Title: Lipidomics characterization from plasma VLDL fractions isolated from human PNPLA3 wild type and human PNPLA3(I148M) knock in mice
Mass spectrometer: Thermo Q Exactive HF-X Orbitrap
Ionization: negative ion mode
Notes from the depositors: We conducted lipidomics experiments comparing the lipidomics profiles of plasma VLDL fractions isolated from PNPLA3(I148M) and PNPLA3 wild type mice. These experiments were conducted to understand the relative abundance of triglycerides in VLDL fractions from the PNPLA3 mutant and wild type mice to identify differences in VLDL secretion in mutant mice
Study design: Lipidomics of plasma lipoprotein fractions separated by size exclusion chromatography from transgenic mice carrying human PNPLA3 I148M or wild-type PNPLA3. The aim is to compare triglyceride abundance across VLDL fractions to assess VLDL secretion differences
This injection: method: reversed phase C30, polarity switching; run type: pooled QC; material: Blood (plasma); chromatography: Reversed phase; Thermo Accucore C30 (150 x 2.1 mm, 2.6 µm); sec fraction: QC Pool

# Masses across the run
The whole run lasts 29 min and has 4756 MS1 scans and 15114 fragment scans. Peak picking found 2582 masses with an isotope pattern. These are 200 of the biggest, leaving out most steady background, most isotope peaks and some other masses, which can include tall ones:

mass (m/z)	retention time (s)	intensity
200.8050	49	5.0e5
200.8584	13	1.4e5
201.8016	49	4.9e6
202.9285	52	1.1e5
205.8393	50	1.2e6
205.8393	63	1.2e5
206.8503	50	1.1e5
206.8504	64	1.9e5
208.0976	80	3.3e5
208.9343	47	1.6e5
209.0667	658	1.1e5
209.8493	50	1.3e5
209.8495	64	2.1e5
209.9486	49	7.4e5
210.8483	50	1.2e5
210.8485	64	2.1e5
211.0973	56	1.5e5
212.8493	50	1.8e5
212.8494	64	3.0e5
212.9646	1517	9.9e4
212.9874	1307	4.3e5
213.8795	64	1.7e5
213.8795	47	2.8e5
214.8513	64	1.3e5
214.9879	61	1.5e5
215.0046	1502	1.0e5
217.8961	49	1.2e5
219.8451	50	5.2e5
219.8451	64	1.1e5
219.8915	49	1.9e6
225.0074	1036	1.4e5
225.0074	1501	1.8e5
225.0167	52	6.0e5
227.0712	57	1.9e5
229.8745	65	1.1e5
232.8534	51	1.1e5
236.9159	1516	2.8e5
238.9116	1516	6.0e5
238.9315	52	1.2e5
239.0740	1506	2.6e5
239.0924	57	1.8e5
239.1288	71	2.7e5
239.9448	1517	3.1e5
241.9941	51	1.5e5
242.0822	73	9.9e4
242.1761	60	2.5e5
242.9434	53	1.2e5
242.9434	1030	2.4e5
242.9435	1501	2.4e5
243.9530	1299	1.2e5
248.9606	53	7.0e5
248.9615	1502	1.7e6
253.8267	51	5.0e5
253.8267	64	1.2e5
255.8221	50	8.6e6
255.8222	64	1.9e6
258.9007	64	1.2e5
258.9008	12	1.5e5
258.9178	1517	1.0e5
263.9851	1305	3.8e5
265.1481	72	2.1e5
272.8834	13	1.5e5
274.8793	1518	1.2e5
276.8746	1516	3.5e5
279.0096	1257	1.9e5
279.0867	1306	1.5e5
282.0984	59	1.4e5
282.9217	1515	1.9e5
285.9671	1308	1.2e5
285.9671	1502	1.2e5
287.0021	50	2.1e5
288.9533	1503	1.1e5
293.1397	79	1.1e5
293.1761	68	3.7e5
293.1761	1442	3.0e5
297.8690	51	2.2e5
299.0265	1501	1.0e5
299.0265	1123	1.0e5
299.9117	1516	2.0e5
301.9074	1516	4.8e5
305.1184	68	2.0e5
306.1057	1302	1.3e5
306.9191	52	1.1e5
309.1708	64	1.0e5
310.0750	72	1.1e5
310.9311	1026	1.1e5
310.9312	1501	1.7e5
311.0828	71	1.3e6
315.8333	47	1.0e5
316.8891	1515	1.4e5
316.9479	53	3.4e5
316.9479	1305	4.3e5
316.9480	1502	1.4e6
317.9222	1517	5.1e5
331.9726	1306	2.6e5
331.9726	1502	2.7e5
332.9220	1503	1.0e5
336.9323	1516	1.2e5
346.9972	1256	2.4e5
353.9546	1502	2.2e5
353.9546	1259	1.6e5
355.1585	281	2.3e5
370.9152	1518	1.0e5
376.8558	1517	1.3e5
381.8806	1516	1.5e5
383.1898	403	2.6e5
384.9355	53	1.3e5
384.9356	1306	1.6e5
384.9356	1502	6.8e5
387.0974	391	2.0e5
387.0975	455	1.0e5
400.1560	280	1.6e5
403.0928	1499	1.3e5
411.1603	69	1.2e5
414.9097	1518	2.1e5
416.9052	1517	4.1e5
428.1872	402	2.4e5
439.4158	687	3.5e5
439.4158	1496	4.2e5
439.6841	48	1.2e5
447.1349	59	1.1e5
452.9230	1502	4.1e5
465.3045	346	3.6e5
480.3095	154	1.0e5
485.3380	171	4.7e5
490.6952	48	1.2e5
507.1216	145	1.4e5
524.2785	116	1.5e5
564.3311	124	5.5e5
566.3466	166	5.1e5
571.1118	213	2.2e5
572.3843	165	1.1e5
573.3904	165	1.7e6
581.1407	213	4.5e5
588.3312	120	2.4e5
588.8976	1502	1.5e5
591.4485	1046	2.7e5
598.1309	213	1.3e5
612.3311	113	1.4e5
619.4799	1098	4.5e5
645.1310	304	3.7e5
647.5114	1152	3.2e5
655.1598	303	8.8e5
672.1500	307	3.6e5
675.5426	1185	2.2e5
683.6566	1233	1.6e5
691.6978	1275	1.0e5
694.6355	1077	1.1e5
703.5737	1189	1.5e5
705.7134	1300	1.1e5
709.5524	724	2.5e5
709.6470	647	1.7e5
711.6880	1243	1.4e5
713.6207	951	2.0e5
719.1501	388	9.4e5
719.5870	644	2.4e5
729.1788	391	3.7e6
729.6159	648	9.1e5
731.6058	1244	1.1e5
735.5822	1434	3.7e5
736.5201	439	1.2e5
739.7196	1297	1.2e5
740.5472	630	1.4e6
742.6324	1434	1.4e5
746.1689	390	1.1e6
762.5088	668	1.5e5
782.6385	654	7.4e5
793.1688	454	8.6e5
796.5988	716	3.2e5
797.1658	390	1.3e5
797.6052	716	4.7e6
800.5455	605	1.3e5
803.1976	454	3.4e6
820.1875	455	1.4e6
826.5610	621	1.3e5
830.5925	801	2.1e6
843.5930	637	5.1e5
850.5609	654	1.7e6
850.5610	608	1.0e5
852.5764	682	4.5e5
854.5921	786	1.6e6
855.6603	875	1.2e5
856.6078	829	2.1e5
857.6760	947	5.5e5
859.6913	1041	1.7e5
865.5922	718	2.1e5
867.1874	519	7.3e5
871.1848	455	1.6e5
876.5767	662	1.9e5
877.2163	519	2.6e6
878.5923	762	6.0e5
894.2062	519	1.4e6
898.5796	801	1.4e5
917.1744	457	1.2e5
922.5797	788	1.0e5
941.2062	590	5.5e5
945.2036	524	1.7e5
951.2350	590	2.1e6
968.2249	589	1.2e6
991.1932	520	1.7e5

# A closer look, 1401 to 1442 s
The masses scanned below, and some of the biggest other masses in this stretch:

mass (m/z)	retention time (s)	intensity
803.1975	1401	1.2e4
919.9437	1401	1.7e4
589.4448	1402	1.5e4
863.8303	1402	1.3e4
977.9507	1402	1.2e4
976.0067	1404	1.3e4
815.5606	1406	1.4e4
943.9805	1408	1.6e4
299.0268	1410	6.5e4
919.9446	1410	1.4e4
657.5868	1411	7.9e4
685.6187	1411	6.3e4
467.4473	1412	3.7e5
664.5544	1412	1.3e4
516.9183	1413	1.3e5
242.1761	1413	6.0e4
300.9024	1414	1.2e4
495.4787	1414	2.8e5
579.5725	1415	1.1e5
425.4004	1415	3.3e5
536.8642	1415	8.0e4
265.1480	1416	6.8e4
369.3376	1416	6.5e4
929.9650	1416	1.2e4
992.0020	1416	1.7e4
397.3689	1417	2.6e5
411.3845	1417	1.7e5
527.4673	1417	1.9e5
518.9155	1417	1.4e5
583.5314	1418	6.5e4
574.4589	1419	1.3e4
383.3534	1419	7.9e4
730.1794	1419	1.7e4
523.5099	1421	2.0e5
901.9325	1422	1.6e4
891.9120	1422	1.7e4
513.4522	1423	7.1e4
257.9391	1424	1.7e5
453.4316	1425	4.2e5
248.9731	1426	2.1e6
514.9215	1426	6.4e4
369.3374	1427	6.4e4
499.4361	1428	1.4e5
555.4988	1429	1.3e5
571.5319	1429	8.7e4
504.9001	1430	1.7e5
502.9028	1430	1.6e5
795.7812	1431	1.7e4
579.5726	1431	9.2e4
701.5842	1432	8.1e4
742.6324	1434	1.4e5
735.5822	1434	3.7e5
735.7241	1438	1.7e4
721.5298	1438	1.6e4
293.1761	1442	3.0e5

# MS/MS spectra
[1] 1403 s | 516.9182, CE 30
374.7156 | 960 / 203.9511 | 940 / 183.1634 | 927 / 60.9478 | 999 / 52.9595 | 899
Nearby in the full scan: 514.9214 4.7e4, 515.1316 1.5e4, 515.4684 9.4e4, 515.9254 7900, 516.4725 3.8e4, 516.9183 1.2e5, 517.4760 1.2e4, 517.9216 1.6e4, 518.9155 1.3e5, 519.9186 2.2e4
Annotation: Likely inorganic or metal-containing ion.

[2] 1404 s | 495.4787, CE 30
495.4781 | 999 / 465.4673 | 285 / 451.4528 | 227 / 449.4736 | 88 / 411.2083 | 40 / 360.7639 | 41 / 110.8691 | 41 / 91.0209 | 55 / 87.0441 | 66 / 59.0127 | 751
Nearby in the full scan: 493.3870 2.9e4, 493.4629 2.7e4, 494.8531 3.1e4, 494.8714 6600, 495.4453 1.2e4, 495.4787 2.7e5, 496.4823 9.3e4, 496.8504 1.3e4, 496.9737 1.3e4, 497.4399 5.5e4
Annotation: Ion formula C32H63O3-; adduct and structure open.

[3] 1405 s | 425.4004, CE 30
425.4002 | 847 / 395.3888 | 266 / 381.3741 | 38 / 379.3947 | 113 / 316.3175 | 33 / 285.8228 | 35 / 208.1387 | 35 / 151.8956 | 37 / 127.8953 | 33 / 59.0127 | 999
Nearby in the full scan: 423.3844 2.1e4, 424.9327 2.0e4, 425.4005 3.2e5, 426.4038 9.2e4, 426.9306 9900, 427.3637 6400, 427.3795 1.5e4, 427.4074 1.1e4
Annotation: Ion formula C27H53O3-; adduct and structure open.

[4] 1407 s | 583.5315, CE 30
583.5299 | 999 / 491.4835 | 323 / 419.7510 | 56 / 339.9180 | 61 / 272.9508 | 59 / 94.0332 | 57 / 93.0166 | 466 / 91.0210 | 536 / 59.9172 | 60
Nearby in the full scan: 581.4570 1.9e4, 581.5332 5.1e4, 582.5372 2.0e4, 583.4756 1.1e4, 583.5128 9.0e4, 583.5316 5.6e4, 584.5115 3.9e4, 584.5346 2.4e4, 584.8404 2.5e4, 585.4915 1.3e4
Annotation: Ion formula probably C36H71O5-. This ion alone may not settle the call. The spectrum may be mixed.

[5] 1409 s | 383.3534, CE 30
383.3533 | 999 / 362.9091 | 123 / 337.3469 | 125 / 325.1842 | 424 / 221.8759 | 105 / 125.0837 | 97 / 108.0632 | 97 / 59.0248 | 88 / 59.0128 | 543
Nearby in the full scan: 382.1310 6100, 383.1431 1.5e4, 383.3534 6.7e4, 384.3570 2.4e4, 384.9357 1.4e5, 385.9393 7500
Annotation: Ion formula C24H47O3-; adduct and structure open.

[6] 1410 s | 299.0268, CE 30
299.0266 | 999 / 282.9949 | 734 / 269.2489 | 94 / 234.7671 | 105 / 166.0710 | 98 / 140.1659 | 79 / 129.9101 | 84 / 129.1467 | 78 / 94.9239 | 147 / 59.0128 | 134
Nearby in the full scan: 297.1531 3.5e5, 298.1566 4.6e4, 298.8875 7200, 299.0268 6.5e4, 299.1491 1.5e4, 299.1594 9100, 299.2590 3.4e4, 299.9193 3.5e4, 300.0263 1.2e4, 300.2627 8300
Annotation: Ranked ion formulas (unconfirmed): C9H7N4O8- 0.19. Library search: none. The spectrum may be mixed.

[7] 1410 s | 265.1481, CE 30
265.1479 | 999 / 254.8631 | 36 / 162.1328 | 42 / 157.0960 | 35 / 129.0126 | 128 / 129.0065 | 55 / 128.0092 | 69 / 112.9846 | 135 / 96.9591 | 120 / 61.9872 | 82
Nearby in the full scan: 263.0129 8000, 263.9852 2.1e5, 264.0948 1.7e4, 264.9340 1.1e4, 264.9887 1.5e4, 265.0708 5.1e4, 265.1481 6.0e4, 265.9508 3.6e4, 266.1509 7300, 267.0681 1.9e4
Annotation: Ion formula C12H25O4S-; adduct and structure open. The spectrum may be mixed.

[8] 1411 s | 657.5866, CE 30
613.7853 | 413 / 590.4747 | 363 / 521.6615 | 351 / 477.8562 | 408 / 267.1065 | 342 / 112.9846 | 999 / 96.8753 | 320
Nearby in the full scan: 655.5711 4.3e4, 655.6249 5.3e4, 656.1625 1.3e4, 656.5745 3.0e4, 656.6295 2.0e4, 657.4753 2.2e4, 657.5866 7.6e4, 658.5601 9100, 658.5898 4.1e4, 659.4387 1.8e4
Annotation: Likely inorganic or metal-containing ion.

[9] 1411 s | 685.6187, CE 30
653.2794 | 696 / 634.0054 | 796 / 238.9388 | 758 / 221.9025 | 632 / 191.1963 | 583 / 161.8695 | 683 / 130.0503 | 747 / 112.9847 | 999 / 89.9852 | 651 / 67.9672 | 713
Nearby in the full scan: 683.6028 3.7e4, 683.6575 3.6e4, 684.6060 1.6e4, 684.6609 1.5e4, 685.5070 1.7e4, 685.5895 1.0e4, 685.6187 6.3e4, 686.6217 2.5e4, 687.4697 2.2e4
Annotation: Likely inorganic or metal-containing ion.

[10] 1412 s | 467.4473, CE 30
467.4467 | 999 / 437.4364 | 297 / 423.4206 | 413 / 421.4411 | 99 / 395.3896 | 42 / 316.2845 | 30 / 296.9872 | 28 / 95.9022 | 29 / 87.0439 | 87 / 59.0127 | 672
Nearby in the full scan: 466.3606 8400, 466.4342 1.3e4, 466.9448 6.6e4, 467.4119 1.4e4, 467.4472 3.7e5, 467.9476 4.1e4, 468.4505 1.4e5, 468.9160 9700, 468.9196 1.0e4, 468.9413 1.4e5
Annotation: Ion formula C30H59O3-; adduct and structure open. Likely class: Fatty Acyls.
Peak formulas, by exact mass:
395.3896 C26H51O2- loss of C4H8O
421.4411 C29H57O- loss of CH2O2
423.4206 C28H55O2- loss of C2H4O
437.4364 C29H57O2- loss of CH2O
467.4467 C30H59O3- precursor

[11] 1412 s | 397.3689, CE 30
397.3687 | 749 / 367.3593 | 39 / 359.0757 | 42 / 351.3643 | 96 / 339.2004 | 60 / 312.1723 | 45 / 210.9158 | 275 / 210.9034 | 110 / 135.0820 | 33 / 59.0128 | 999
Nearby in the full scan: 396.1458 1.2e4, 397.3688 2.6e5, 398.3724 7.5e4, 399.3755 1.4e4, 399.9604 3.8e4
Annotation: Ion formula C25H49O3-; adduct and structure open. Likely class: Fatty Acyls.
Peak formulas, by exact mass:
59.0128 C2H3O2-
397.3687 C25H49O3- precursor

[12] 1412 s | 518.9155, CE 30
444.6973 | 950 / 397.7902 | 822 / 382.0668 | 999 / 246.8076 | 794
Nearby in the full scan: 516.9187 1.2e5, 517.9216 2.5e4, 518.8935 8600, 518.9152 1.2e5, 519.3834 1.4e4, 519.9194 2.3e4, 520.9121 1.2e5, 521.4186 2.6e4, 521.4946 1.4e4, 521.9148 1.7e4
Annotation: Likely inorganic or metal-containing ion.

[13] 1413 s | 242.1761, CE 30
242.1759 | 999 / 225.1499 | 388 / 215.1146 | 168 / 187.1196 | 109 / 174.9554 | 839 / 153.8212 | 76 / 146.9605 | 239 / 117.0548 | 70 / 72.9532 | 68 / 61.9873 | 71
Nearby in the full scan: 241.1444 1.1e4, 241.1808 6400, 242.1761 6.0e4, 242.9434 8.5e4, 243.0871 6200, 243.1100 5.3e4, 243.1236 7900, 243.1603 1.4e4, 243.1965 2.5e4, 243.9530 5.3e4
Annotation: Ion formula probably C13H24NO3-. This spectrum alone may not be enough to confirm it.

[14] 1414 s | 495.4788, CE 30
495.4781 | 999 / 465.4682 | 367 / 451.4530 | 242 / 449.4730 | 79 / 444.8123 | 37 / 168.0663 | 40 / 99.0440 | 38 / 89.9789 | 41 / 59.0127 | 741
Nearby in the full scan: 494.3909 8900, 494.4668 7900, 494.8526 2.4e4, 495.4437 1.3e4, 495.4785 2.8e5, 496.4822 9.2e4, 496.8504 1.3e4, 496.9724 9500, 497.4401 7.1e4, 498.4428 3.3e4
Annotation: Ion formula C32H63O3-; adduct and structure open.

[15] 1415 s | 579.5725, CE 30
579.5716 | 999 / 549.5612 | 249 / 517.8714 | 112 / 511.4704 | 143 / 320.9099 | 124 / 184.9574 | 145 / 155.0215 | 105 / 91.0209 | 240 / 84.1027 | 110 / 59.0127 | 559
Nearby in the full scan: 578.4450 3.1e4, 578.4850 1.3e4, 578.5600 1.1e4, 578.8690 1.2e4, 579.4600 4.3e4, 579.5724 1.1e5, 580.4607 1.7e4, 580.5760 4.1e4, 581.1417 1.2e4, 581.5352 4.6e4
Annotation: Ion formula probably C38H75O3-.

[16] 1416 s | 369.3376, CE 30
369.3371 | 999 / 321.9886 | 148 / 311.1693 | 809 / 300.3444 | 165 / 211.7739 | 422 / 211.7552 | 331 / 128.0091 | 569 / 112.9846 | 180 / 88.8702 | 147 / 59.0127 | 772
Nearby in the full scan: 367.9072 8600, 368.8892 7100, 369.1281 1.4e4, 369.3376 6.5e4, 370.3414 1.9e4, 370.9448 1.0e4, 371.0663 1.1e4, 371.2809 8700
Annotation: Ion formula probably C23H45O3-. Much of the strong signal is not assigned to this ion.

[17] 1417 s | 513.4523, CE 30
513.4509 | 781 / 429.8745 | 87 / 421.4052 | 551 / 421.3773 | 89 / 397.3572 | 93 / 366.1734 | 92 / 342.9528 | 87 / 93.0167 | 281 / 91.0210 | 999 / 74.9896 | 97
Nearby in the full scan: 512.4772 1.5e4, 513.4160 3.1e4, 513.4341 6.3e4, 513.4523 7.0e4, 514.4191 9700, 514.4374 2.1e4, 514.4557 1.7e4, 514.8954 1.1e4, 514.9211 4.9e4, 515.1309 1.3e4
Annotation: Ion formula probably C31H61O5-. This ion alone may not settle the call. The spectrum may be mixed.

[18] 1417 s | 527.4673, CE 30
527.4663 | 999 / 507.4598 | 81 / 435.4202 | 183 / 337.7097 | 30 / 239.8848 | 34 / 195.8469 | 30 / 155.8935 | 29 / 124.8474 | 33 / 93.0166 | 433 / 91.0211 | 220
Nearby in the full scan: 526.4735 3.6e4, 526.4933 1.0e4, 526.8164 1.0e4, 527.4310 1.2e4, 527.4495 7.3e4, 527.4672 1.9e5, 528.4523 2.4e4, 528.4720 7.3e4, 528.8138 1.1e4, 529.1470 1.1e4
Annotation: Ion formula probably C32H63O5-. This ion alone may not settle the call.

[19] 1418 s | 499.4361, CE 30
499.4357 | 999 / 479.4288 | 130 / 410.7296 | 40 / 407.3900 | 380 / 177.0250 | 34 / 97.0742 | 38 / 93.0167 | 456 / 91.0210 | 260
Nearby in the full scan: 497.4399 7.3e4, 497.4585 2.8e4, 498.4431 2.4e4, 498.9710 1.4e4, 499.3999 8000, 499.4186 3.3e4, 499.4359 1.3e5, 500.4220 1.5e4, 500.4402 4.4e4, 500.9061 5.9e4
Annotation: Ion formula probably C30H59O5-. This ion alone may not settle the call.

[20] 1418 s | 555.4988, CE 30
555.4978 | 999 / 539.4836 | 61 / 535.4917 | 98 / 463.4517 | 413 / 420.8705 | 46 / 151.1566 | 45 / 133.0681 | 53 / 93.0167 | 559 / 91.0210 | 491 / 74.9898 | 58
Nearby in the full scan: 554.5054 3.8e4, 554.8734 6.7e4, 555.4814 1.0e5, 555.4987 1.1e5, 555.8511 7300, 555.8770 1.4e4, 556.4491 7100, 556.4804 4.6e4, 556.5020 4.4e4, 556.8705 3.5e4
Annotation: Ion formula probably C34H67O5-. This ion alone may not settle the call. The spectrum may be mixed.

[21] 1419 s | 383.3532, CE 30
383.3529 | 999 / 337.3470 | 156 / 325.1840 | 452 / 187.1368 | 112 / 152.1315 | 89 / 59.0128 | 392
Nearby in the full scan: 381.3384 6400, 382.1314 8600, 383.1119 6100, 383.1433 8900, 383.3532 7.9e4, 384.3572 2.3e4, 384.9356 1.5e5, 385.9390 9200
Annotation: Ion formula C24H47O3-; adduct and structure open. This scan alone may not settle the call.

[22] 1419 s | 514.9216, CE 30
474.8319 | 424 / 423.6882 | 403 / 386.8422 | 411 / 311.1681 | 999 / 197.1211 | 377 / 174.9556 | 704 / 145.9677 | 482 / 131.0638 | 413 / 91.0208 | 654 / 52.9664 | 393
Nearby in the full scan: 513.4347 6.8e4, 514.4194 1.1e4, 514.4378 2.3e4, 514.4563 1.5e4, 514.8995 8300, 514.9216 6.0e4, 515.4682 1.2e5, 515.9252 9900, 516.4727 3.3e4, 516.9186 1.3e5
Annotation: Likely inorganic or metal-containing ion.

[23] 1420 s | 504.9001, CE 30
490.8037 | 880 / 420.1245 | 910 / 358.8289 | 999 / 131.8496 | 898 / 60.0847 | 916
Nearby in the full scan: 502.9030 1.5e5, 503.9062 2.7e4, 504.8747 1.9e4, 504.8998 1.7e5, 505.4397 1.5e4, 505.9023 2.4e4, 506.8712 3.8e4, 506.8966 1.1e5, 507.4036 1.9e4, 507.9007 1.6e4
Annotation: Likely inorganic or metal-containing ion.

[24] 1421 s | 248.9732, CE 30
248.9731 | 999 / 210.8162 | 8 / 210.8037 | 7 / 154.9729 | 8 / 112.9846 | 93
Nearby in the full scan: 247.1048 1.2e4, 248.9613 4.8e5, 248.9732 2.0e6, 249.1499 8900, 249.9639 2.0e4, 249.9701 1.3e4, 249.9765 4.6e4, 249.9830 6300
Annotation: Likely inorganic or metal-containing ion.

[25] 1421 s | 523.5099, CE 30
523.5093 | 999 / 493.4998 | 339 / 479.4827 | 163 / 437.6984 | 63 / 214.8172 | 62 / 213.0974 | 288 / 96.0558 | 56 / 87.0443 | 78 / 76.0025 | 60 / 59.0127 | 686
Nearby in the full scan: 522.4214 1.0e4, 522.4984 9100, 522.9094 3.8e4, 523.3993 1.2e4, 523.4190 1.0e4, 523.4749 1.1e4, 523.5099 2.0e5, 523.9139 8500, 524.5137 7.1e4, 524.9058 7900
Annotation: Ion formula C34H67O3-; adduct and structure open.

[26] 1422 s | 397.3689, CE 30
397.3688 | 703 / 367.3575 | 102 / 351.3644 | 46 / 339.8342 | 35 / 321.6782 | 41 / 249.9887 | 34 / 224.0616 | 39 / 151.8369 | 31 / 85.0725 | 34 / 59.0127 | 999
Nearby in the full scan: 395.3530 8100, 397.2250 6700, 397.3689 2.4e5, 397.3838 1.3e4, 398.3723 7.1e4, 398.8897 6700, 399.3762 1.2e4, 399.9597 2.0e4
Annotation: Ion formula C25H49O3-; adduct and structure open.

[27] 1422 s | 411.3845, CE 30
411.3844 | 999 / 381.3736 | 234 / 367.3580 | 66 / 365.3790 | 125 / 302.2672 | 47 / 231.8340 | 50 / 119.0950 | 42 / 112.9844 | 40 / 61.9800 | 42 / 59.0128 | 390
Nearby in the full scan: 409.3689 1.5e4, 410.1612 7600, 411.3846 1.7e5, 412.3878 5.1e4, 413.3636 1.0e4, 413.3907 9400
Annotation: Precursor loses CH2O to 381.3736, CH2O2 to 365.3790. No formula scored well. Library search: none.

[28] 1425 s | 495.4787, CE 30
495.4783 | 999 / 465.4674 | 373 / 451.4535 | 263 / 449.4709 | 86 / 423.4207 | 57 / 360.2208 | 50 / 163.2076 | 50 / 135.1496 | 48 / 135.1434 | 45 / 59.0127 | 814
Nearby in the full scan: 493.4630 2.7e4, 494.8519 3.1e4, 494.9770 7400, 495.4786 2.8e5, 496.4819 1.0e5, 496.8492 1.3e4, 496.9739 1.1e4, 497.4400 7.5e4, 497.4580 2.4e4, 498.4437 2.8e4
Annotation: Precursor loses CH2O to 465.4674, CH2O2 to 449.4709. No formula scored well. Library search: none.

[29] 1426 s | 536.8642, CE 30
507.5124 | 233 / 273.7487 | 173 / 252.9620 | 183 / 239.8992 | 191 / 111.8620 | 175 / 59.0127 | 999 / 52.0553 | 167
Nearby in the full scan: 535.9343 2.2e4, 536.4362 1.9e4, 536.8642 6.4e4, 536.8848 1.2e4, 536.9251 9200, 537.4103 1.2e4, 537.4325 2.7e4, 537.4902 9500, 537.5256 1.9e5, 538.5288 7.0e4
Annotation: Likely inorganic or metal-containing ion.

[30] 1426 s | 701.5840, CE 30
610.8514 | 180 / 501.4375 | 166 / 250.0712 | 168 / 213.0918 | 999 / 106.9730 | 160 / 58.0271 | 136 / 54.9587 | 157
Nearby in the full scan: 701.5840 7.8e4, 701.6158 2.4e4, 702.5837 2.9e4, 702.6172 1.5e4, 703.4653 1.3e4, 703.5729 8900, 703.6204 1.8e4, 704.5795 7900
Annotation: Ranked ion formulas (unconfirmed): C43H77N2O5- 0.28. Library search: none.

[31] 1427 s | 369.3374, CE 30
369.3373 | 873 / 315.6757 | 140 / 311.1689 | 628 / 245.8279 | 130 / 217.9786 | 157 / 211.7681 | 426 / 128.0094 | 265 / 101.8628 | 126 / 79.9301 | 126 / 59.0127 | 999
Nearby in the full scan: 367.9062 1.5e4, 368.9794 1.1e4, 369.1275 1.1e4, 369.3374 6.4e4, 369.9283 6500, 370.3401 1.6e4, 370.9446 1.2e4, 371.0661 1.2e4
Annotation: Ion formula probably C23H45O3-. Much of the strong signal is not assigned to this ion.

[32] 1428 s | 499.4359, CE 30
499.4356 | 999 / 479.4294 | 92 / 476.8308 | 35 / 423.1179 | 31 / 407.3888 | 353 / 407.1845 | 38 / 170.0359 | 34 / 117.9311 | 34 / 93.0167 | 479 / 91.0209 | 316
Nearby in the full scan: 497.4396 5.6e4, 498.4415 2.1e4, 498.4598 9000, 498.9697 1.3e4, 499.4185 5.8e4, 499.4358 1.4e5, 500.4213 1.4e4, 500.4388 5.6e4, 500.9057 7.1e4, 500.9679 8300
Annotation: Ion formula probably C30H59O5-. This ion alone may not settle the call.

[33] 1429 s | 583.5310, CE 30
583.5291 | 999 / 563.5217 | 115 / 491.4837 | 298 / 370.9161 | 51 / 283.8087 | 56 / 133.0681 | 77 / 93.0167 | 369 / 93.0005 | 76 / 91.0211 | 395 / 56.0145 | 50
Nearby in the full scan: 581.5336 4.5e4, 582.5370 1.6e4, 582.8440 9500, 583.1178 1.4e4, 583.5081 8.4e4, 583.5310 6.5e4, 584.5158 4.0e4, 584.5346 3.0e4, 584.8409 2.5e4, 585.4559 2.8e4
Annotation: Ion formula probably C36H71O5-. This ion alone may not settle the call. The spectrum may be mixed.

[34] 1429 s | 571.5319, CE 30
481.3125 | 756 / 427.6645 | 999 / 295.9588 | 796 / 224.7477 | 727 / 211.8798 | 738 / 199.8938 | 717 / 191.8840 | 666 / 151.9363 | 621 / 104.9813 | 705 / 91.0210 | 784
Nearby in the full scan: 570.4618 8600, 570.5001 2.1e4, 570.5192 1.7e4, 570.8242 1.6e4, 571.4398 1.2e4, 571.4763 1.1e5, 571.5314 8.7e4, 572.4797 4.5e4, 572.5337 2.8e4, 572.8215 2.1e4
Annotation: Likely inorganic or metal-containing ion. The spectrum may be mixed.

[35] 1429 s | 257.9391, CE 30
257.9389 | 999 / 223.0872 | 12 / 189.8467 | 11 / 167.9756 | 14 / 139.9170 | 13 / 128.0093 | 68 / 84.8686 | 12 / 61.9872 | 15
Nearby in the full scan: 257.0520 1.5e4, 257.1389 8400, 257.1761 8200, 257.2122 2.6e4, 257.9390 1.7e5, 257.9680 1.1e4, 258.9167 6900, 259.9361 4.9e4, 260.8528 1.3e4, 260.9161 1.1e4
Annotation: Likely inorganic or metal-containing ion.

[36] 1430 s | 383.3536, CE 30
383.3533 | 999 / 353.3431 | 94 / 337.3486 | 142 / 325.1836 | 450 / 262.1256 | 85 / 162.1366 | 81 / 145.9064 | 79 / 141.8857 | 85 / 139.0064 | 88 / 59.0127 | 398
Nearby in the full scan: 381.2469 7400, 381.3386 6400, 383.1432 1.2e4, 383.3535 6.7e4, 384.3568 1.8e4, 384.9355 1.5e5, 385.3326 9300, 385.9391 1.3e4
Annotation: Ion formula C24H47O3-; adduct and structure open.

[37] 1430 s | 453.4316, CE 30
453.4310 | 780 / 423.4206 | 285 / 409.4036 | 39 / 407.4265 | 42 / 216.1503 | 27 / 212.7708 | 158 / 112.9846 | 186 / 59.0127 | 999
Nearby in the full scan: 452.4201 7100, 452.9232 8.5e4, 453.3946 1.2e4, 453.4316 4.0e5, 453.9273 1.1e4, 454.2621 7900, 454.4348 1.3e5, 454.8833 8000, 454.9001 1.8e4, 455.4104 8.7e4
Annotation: Ion formula C29H57O3-; adduct and structure open.

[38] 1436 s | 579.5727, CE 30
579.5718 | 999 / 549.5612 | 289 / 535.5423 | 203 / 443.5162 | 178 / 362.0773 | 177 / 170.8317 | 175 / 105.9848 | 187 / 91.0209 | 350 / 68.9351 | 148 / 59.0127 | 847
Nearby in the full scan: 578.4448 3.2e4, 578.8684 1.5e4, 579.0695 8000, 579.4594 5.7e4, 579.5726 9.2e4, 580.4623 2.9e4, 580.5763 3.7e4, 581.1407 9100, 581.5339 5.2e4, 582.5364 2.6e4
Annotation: Ion formula probably C38H75O3-.

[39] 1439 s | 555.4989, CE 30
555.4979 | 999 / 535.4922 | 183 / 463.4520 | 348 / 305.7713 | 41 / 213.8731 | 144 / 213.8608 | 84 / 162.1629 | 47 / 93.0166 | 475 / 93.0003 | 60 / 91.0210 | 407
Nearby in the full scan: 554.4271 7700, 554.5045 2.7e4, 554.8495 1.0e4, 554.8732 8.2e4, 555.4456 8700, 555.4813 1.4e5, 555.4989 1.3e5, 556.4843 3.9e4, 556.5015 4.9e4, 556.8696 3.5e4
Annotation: Ion formula probably C34H67O5-. This ion alone may not settle the call. The spectrum may be mixed.

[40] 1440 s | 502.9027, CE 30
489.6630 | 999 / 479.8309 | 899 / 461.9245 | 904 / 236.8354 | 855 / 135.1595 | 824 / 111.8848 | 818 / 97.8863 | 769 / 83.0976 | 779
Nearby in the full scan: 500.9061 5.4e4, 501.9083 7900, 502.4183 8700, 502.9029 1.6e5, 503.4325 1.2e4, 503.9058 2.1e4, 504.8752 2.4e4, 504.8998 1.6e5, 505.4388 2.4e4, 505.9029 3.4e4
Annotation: Likely inorganic or metal-containing ion.

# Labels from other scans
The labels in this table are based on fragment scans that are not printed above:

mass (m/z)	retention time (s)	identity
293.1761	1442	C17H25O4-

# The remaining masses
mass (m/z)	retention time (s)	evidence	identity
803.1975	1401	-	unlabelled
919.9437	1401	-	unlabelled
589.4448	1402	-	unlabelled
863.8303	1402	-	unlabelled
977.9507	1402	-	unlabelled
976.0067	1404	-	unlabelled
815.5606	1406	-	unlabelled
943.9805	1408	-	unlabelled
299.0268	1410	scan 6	unlabelled
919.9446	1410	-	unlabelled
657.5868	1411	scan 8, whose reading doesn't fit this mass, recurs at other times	unlabelled (perhaps background, or a peak's tail)
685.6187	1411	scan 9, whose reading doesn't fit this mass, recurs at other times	unlabelled (perhaps background, or a peak's tail)
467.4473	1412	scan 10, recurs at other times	C30H59O3- (perhaps background, or a peak's tail)
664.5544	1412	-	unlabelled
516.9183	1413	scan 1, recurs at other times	probably an inorganic or metal-containing ion (perhaps background, or a peak's tail)
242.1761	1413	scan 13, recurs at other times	tentatively C13H24NO3- (perhaps background, or a peak's tail)
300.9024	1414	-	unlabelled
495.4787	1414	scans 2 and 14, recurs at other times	probably C32H63O3- (perhaps background, or a peak's tail)
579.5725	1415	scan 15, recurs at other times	tentatively C38H75O3- (perhaps background, or a peak's tail)
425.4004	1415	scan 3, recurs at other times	probably C27H53O3- (perhaps background, or a peak's tail)
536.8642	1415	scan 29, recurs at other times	probably an inorganic or metal-containing ion (perhaps background, or a peak's tail)
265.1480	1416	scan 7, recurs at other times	probably C12H25O4S- (the spectrum may be mixed) (perhaps background, or a peak's tail)
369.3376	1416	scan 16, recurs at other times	tentatively C23H45O3- (the spectrum may be mixed) (perhaps background, or a peak's tail)
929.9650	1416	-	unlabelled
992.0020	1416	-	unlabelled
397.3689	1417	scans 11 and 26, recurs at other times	C25H49O3- (perhaps background, or a peak's tail)
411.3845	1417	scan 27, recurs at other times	unlabelled (perhaps background, or a peak's tail)
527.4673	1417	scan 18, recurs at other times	tentatively C32H63O5- (perhaps background, or a peak's tail)
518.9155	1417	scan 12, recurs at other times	probably an inorganic or metal-containing ion (perhaps background, or a peak's tail)
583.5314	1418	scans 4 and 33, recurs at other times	tentatively C36H71O5- (the spectrum may be mixed) (perhaps background, or a peak's tail)
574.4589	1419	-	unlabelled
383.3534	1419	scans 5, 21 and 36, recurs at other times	probably C24H47O3- (perhaps background, or a peak's tail)
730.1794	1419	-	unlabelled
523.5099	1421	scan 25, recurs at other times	probably C34H67O3- (perhaps background, or a peak's tail)
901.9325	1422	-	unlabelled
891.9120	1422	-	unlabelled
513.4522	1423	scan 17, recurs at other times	tentatively C31H61O5- (the spectrum may be mixed) (perhaps background, or a peak's tail)
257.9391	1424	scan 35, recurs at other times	probably an inorganic or metal-containing ion (perhaps background, or a peak's tail)
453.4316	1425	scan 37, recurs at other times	probably C29H57O3- (perhaps background, or a peak's tail)
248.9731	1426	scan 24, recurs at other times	probably an inorganic or metal-containing ion (perhaps background, or a peak's tail)
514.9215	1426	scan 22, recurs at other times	probably an inorganic or metal-containing ion (perhaps background, or a peak's tail)
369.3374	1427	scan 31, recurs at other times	tentatively C23H45O3- (the spectrum may be mixed) (perhaps background, or a peak's tail)
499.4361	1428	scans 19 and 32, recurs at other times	tentatively C30H59O5- (perhaps background, or a peak's tail)
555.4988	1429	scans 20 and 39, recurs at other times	tentatively C34H67O5- (the spectrum may be mixed) (perhaps background, or a peak's tail)
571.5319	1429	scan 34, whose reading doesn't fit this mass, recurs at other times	unlabelled (perhaps background, or a peak's tail)
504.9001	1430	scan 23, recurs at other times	probably an inorganic or metal-containing ion (perhaps background, or a peak's tail)
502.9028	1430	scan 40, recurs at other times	probably an inorganic or metal-containing ion (perhaps background, or a peak's tail)
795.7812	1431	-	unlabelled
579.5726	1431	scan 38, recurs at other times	tentatively C38H75O3- (perhaps background, or a peak's tail)
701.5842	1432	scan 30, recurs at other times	unlabelled (perhaps background, or a peak's tail)
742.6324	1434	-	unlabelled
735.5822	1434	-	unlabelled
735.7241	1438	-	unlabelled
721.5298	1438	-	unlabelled